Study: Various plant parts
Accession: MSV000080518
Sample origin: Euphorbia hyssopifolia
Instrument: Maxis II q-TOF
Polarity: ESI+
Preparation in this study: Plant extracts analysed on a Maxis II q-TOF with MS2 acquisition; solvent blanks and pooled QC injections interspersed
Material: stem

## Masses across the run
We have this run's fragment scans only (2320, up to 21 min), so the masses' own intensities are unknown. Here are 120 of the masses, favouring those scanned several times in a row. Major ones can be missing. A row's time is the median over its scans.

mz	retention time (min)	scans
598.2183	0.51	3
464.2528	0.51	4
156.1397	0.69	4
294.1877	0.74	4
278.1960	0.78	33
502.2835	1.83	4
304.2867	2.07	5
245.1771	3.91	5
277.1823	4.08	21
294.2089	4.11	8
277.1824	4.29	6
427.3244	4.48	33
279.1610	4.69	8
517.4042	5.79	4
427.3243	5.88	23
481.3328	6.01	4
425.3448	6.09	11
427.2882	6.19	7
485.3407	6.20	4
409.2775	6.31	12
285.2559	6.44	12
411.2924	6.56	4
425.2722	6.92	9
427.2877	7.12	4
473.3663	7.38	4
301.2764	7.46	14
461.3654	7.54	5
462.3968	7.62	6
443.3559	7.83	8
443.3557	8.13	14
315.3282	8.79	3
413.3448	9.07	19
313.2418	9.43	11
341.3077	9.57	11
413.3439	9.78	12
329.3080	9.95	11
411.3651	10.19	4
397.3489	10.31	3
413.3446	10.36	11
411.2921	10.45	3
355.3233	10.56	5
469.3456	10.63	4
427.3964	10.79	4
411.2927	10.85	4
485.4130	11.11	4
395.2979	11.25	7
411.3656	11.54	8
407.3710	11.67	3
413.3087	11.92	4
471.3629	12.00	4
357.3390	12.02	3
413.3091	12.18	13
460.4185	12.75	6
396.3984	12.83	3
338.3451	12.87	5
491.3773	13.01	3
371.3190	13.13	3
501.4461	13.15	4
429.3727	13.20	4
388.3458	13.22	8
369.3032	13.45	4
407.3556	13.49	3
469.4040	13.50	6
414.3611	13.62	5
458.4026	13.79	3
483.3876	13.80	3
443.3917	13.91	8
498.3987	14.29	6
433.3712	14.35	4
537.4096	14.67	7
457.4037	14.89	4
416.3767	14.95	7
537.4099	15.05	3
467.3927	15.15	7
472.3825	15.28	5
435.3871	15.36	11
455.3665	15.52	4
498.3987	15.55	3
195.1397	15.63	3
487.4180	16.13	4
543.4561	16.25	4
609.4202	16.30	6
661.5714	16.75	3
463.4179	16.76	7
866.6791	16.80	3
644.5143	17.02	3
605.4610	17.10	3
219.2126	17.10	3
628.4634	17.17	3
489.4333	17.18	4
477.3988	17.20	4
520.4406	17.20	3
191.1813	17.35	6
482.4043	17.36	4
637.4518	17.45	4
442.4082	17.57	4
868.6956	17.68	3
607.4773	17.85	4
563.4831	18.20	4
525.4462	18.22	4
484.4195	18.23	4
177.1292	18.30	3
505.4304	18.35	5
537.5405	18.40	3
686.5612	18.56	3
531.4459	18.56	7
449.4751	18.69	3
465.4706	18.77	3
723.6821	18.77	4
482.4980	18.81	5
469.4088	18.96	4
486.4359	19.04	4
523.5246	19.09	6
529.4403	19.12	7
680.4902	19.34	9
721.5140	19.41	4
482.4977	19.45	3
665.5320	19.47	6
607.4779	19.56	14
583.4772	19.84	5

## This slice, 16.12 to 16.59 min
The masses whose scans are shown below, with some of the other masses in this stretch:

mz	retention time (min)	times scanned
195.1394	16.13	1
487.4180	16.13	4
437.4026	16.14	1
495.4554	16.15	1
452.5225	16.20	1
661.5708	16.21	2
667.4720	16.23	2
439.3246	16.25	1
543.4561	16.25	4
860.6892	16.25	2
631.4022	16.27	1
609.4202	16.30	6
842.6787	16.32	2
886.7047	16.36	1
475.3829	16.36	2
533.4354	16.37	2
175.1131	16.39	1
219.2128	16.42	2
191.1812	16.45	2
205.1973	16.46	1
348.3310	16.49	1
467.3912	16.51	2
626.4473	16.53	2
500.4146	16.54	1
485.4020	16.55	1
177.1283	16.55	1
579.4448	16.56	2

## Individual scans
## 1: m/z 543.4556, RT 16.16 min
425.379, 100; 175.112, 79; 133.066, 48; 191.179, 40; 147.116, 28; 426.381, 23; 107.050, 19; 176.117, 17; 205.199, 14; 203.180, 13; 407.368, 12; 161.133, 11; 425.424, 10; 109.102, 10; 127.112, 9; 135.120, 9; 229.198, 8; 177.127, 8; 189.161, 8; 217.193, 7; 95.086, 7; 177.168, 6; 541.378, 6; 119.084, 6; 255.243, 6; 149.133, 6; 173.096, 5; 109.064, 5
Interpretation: Ion formula probably C34H59N2O3+. This ion alone may not settle the call. Confidence 0.86.
Assigned peaks: m/z 95.086 C7H11+; m/z 107.050 C7H7O+; m/z 109.064 C7H9O+; m/z 127.112 C8H15O+; m/z 133.066 C9H9O+; m/z 161.133 C12H17+; m/z 173.096 C12H13O+; m/z 175.112 C12H15O+; m/z 177.127 C12H17O+; m/z 191.179 C14H23+; m/z 255.243 C15H31N2O+; m/z 407.368 C30H47+; m/z 425.379 C30H49O+

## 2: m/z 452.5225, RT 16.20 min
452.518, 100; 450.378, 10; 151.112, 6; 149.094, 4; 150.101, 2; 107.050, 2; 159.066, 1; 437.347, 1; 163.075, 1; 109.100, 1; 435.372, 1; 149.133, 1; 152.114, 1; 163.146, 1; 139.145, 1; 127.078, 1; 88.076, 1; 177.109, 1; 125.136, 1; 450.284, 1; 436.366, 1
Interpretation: Ion formula probably C31H66N+. This scan alone may not settle the call.

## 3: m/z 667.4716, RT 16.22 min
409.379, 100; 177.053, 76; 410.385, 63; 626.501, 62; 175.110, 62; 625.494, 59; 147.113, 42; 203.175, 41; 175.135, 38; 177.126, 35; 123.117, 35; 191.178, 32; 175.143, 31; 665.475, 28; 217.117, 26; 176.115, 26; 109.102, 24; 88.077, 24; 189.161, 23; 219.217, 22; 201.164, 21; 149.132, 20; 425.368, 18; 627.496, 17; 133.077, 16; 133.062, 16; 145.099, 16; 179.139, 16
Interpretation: No annotation.

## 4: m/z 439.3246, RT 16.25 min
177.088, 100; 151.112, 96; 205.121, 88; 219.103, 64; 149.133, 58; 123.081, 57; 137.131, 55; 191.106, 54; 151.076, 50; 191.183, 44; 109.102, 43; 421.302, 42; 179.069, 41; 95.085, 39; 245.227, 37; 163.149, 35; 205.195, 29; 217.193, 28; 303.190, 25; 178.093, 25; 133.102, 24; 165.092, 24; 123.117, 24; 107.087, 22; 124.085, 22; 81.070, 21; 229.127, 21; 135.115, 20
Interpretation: Low-mass fragments fit 165.092 C10H13O2+, 151.112 C10H15O+, 123.081 C8H11O+, 109.102 C8H13+, 95.085 C7H11+, 81.070 C6H9+.

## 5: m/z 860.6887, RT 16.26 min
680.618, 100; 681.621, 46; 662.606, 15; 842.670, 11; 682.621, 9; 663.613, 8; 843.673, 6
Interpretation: Tentatively the lipid HexCer 42:1;O5 (C48H93NO11, [M+H]+). Confidence 0.65.
Assigned peaks: m/z 662.606 C42H80NO4+; m/z 680.618 C42H82NO5+; m/z 842.670 C48H92NO10+

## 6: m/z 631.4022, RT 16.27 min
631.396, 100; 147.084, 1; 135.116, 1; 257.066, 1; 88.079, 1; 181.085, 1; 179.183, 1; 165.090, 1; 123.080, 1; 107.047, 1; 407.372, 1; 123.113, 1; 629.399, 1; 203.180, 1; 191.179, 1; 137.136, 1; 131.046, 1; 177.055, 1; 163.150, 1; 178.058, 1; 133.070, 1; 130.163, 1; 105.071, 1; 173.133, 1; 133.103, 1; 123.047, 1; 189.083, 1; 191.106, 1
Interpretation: Ion formula probably C38H56NaO6+. This ion alone may not settle the call.

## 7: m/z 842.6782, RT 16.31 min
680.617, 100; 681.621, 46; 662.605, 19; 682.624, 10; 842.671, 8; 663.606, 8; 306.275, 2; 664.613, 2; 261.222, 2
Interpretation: Elutes with scan 5, and together they fit one molecule, C48H93NO11, as [M+H]+ there and [M+H-H2O]+ here. So this ion is probably C48H92NO10+.
Assigned peaks: m/z 662.605 C42H80NO4+; m/z 680.617 C42H82NO5+; m/z 842.671 C48H92NO10+ precursor

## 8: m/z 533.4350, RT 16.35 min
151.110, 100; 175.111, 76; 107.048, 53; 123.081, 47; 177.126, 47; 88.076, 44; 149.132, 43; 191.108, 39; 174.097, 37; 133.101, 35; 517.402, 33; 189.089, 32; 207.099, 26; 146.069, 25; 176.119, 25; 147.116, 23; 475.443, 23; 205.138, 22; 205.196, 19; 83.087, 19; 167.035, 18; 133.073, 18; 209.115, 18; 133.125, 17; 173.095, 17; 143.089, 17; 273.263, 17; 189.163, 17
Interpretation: Low-mass fragments fit 133.101 C10H13+, 123.081 C8H11O+, 88.076 C4H10NO+.

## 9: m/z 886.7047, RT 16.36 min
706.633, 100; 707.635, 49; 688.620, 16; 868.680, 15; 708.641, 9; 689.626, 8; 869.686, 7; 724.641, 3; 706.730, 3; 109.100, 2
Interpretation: Probably HexCer 44:2;O5, C50H95NO11, as [M+H]+. Confidence 0.80.
Assigned peaks: m/z 706.633 C44H84NO5+

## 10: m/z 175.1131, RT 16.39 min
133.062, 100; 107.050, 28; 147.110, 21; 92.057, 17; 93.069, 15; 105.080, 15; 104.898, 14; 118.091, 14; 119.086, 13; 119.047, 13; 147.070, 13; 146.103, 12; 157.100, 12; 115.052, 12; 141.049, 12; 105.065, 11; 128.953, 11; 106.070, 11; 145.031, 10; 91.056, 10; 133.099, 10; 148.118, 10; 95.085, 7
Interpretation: Mass differences fit H2O to 157.100. Low-mass fragments fit 95.085 C7H11+.

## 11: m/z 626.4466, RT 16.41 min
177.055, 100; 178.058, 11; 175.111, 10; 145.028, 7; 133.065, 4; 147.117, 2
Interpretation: C38H60NO6+; most likely C38H56O6 as [M+NH4]+. No structure assigned. Confidence 0.80.
Assigned peaks: m/z 133.065 C9H9O+; m/z 145.028 C9H5O2+; m/z 175.111 C12H15O+; m/z 177.055 C10H9O3+

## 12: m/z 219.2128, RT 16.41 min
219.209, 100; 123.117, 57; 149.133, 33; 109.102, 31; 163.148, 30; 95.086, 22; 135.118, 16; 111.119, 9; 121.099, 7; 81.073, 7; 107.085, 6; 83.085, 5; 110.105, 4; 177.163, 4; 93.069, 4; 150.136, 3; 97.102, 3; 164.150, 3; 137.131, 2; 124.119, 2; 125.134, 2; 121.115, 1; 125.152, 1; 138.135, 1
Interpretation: Ion formula C16H27+; adduct and structure open. Confidence 1.00.
Assigned peaks: m/z 83.085 C6H11+; m/z 95.086 C7H11+; m/z 107.085 C8H11+; m/z 109.102 C8H13+; m/z 177.163 C13H21+; m/z 219.209 C16H27+ precursor

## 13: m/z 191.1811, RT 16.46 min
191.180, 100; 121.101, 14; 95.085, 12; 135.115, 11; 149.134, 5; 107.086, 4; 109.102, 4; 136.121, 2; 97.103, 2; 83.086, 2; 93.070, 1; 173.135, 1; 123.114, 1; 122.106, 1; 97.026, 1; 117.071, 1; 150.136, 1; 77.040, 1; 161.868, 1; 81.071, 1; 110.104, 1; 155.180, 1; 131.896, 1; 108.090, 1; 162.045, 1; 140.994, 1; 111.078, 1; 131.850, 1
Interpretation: Ion formula C14H23+; adduct and structure open. This scan alone may not settle the call. Confidence 0.98.
Candidates for C14H24O [M+H-H2O]+, with the chance of each: CC(C)=CC1(O)C2(C)CCC(C2)C1(C)C (0.08); 2-methyl-4-(2,6,6-trimethylcyclohexen-1-yl)but-3-en-2-ol, CC1=C(C=CC(C)(C)O)C(C)(C)CCC1 (0.04); 1,2,3,3,5,6-hexamethylbicyclo[2.2.2]oct-5-en-2-ol, CC1=C(C)C2(C)CCC1C(C)(C)C2(C)O (0.03); other (0.85)
Assigned peaks: m/z 83.086 C6H11+; m/z 93.070 C7H9+; m/z 95.085 C7H11+; m/z 107.086 C8H11+; m/z 191.180 C14H23+ precursor

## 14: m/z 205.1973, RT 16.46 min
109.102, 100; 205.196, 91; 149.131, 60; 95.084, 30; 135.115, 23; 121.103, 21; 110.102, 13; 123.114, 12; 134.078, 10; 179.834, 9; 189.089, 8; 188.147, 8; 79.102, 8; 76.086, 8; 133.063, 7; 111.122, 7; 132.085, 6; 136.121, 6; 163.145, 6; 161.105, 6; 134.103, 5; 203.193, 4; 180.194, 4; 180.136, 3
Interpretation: Ion formula C15H25+; adduct and structure open. May be an in-source fragment.

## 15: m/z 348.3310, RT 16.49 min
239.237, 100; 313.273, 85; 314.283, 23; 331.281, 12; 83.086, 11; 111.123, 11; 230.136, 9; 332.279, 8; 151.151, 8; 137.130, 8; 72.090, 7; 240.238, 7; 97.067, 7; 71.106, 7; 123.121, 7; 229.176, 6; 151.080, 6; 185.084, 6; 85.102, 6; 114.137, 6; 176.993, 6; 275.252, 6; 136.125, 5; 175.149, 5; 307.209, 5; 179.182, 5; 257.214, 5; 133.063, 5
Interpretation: Low-mass fragments fit 85.102 C6H13+, 83.086 C6H11+.

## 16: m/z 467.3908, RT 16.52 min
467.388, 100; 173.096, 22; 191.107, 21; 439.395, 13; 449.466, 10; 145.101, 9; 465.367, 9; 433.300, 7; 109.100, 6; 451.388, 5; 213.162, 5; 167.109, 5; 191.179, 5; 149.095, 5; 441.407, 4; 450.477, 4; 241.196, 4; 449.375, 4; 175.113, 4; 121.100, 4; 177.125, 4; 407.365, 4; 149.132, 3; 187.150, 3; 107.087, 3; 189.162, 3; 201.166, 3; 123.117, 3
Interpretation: Ion formula probably C32H51O2+.

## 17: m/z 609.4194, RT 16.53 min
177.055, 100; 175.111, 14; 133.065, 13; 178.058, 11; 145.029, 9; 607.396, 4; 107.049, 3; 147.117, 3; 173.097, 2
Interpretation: Ion formula probably C38H57O6+. Confidence 0.85.
Assigned peaks: m/z 133.065 C9H9O+; m/z 145.029 C9H5O2+; m/z 175.111 C12H15O+; m/z 177.055 C10H9O3+

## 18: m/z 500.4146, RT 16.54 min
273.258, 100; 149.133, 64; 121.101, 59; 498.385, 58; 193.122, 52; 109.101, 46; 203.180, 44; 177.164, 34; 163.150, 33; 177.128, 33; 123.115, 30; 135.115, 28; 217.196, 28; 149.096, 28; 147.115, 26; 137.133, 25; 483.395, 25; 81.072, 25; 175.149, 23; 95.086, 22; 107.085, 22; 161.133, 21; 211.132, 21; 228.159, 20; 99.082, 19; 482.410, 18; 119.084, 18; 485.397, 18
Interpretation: Ion formula C32H54NO3+; adduct and structure open. Confidence 0.99. Likely class: Prenol lipids.
Assigned peaks: m/z 95.086 C7H11+; m/z 107.085 C8H11+; m/z 109.101 C8H13+; m/z 137.133 C10H17+; m/z 149.096 C10H13O+; m/z 161.133 C12H17+; m/z 177.128 C12H17O+; m/z 177.164 C13H21+; m/z 193.122 C12H17O2+; m/z 217.196 C16H25+; m/z 228.159 C12H22NO3+; m/z 273.258 C20H33+

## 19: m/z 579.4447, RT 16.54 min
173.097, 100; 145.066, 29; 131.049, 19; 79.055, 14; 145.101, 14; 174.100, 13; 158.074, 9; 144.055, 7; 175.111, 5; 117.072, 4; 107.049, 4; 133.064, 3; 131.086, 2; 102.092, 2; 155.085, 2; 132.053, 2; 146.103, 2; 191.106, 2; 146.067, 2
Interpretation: Low-mass fragments fit 145.101 C11H13+, 144.055 C8H6N3+.

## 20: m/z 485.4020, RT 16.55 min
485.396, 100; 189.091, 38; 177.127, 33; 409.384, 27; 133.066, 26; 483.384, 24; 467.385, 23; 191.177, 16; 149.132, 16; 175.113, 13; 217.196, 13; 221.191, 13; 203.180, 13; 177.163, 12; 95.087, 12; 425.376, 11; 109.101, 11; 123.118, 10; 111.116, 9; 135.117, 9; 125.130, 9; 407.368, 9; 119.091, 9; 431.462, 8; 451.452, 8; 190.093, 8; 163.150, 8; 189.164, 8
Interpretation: Ion formula C32H53O3+; adduct and structure open.

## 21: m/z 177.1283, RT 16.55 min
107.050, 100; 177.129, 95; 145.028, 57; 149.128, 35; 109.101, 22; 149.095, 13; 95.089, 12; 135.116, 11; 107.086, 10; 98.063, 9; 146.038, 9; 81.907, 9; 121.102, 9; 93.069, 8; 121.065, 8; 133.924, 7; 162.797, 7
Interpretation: Ion formula C12H17O+; adduct and structure open. May be an in-source fragment. Confidence 0.97.
Assigned peaks: m/z 107.050 C7H7O+; m/z 107.086 C8H11+; m/z 109.101 C8H13+; m/z 121.065 C8H9O+; m/z 149.095 C10H13O+; m/z 177.129 C12H17O+ precursor

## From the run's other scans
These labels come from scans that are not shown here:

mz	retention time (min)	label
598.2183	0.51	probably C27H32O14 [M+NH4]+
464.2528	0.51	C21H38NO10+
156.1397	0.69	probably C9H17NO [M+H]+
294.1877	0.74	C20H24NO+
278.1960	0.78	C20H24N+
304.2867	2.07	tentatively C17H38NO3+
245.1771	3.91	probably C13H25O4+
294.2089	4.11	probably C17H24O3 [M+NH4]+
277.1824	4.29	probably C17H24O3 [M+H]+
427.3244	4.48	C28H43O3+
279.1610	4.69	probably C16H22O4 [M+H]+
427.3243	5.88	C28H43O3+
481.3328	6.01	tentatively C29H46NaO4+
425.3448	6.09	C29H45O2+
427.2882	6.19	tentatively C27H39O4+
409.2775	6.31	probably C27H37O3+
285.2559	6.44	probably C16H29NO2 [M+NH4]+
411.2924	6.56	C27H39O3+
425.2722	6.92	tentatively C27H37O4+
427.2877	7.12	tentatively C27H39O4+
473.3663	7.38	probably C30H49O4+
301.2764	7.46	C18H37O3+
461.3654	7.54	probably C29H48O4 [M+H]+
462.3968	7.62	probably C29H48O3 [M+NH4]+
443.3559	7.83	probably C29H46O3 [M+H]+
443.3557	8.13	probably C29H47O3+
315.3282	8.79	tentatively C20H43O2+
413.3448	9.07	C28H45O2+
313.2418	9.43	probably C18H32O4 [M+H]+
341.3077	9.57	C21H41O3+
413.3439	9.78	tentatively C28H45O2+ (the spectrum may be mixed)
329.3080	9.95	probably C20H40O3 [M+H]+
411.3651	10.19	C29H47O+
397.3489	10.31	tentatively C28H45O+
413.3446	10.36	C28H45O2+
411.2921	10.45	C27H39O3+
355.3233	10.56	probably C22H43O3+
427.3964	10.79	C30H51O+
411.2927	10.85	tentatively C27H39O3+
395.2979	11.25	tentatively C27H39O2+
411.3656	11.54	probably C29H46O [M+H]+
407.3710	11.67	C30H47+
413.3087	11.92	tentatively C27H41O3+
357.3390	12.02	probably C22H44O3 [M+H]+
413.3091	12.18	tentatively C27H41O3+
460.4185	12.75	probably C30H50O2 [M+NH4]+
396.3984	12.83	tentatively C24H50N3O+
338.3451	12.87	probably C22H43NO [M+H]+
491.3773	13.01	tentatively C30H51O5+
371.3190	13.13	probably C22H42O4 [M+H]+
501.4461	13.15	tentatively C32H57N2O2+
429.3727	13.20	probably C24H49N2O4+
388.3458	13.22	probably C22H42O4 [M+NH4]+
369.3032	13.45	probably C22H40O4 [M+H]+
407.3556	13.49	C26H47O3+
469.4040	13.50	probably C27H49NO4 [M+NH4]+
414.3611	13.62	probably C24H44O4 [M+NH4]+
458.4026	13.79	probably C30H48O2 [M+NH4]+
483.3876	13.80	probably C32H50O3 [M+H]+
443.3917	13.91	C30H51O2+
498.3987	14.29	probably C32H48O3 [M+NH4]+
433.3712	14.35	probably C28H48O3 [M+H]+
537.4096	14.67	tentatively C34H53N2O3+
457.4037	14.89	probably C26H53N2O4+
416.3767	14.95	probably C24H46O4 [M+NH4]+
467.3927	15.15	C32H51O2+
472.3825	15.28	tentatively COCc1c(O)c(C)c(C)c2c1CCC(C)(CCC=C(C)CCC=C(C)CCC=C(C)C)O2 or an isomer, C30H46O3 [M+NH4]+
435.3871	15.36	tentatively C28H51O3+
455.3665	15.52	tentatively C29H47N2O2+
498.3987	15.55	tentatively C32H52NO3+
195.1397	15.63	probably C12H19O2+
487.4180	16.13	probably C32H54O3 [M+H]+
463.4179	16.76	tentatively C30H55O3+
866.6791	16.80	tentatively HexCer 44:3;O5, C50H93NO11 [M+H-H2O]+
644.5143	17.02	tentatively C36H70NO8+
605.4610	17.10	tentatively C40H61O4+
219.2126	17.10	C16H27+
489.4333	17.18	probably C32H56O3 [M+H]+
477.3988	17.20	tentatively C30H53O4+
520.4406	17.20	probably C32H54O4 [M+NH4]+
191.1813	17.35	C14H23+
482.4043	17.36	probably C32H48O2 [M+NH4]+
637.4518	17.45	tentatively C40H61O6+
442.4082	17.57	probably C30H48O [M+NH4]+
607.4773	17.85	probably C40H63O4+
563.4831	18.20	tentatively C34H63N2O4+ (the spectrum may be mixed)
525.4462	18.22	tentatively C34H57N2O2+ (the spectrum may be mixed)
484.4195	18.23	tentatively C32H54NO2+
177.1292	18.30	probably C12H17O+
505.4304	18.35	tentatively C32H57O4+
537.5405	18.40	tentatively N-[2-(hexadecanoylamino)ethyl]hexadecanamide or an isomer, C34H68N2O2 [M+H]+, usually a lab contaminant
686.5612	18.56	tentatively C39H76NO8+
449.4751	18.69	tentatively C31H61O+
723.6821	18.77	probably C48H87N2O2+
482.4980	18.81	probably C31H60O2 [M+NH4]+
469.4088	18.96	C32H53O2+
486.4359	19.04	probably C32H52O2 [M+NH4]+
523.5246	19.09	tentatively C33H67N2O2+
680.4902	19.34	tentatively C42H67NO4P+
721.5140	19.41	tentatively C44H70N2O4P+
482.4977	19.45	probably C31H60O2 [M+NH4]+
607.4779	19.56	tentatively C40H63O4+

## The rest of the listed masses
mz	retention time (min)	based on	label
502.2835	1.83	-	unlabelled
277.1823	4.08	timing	probably [M+H]+ of the molecule that gives 294.2089 (C17H24O3)
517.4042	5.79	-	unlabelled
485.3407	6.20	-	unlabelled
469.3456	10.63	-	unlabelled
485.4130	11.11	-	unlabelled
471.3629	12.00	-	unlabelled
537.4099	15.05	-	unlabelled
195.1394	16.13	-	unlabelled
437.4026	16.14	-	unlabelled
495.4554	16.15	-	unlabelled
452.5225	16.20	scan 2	tentatively C31H66N+
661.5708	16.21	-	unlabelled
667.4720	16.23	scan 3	unlabelled
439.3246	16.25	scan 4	unlabelled
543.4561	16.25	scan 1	tentatively C34H59N2O3+
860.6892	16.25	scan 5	tentatively HexCer 42:1;O5, C48H93NO11 [M+H]+
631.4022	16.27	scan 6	tentatively C38H56NaO6+
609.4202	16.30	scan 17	tentatively C38H57O6+
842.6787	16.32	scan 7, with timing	probably [M+H-H2O]+ of the molecule that gives 860.6892 (tentatively HexCer 42:1;O5)
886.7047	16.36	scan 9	likely HexCer 44:2;O5, C50H95NO11 [M+H]+
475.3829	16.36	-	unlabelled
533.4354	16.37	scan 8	unlabelled
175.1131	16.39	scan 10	unlabelled
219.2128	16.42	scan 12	C16H27+
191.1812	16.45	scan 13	probably C14H23+
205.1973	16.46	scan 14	probably C15H25+
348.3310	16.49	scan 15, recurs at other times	unlabelled (perhaps background, or a peak's tail)
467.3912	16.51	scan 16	tentatively C32H51O2+
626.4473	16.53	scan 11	probably C38H56O6 [M+NH4]+
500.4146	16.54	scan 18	C32H54NO3+
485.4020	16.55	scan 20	probably C32H53O3+
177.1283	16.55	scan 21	probably C12H17O+
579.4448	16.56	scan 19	unlabelled
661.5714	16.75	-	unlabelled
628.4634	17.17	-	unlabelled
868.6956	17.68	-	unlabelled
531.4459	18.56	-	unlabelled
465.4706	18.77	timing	probably [M+H]+ of the molecule that gives 482.4980 (C31H60O2)
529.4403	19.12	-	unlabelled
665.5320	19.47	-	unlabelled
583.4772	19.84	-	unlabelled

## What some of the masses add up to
- At 4.11 min, 2 masses probably come from one molecule, C17H24O3: 294.2089 [M+NH4]+ and 277.1823 [M+H]+.
- At 16.25 min, 2 masses probably come from one molecule, tentatively HexCer 42:1;O5 (C48H93NO11): 860.6892 [M+H]+ and 842.6787 [M+H-H2O]+.
- At 18.81 min, 2 masses probably come from one molecule, C31H60O2: 482.4980 [M+NH4]+ and 465.4706 [M+H]+.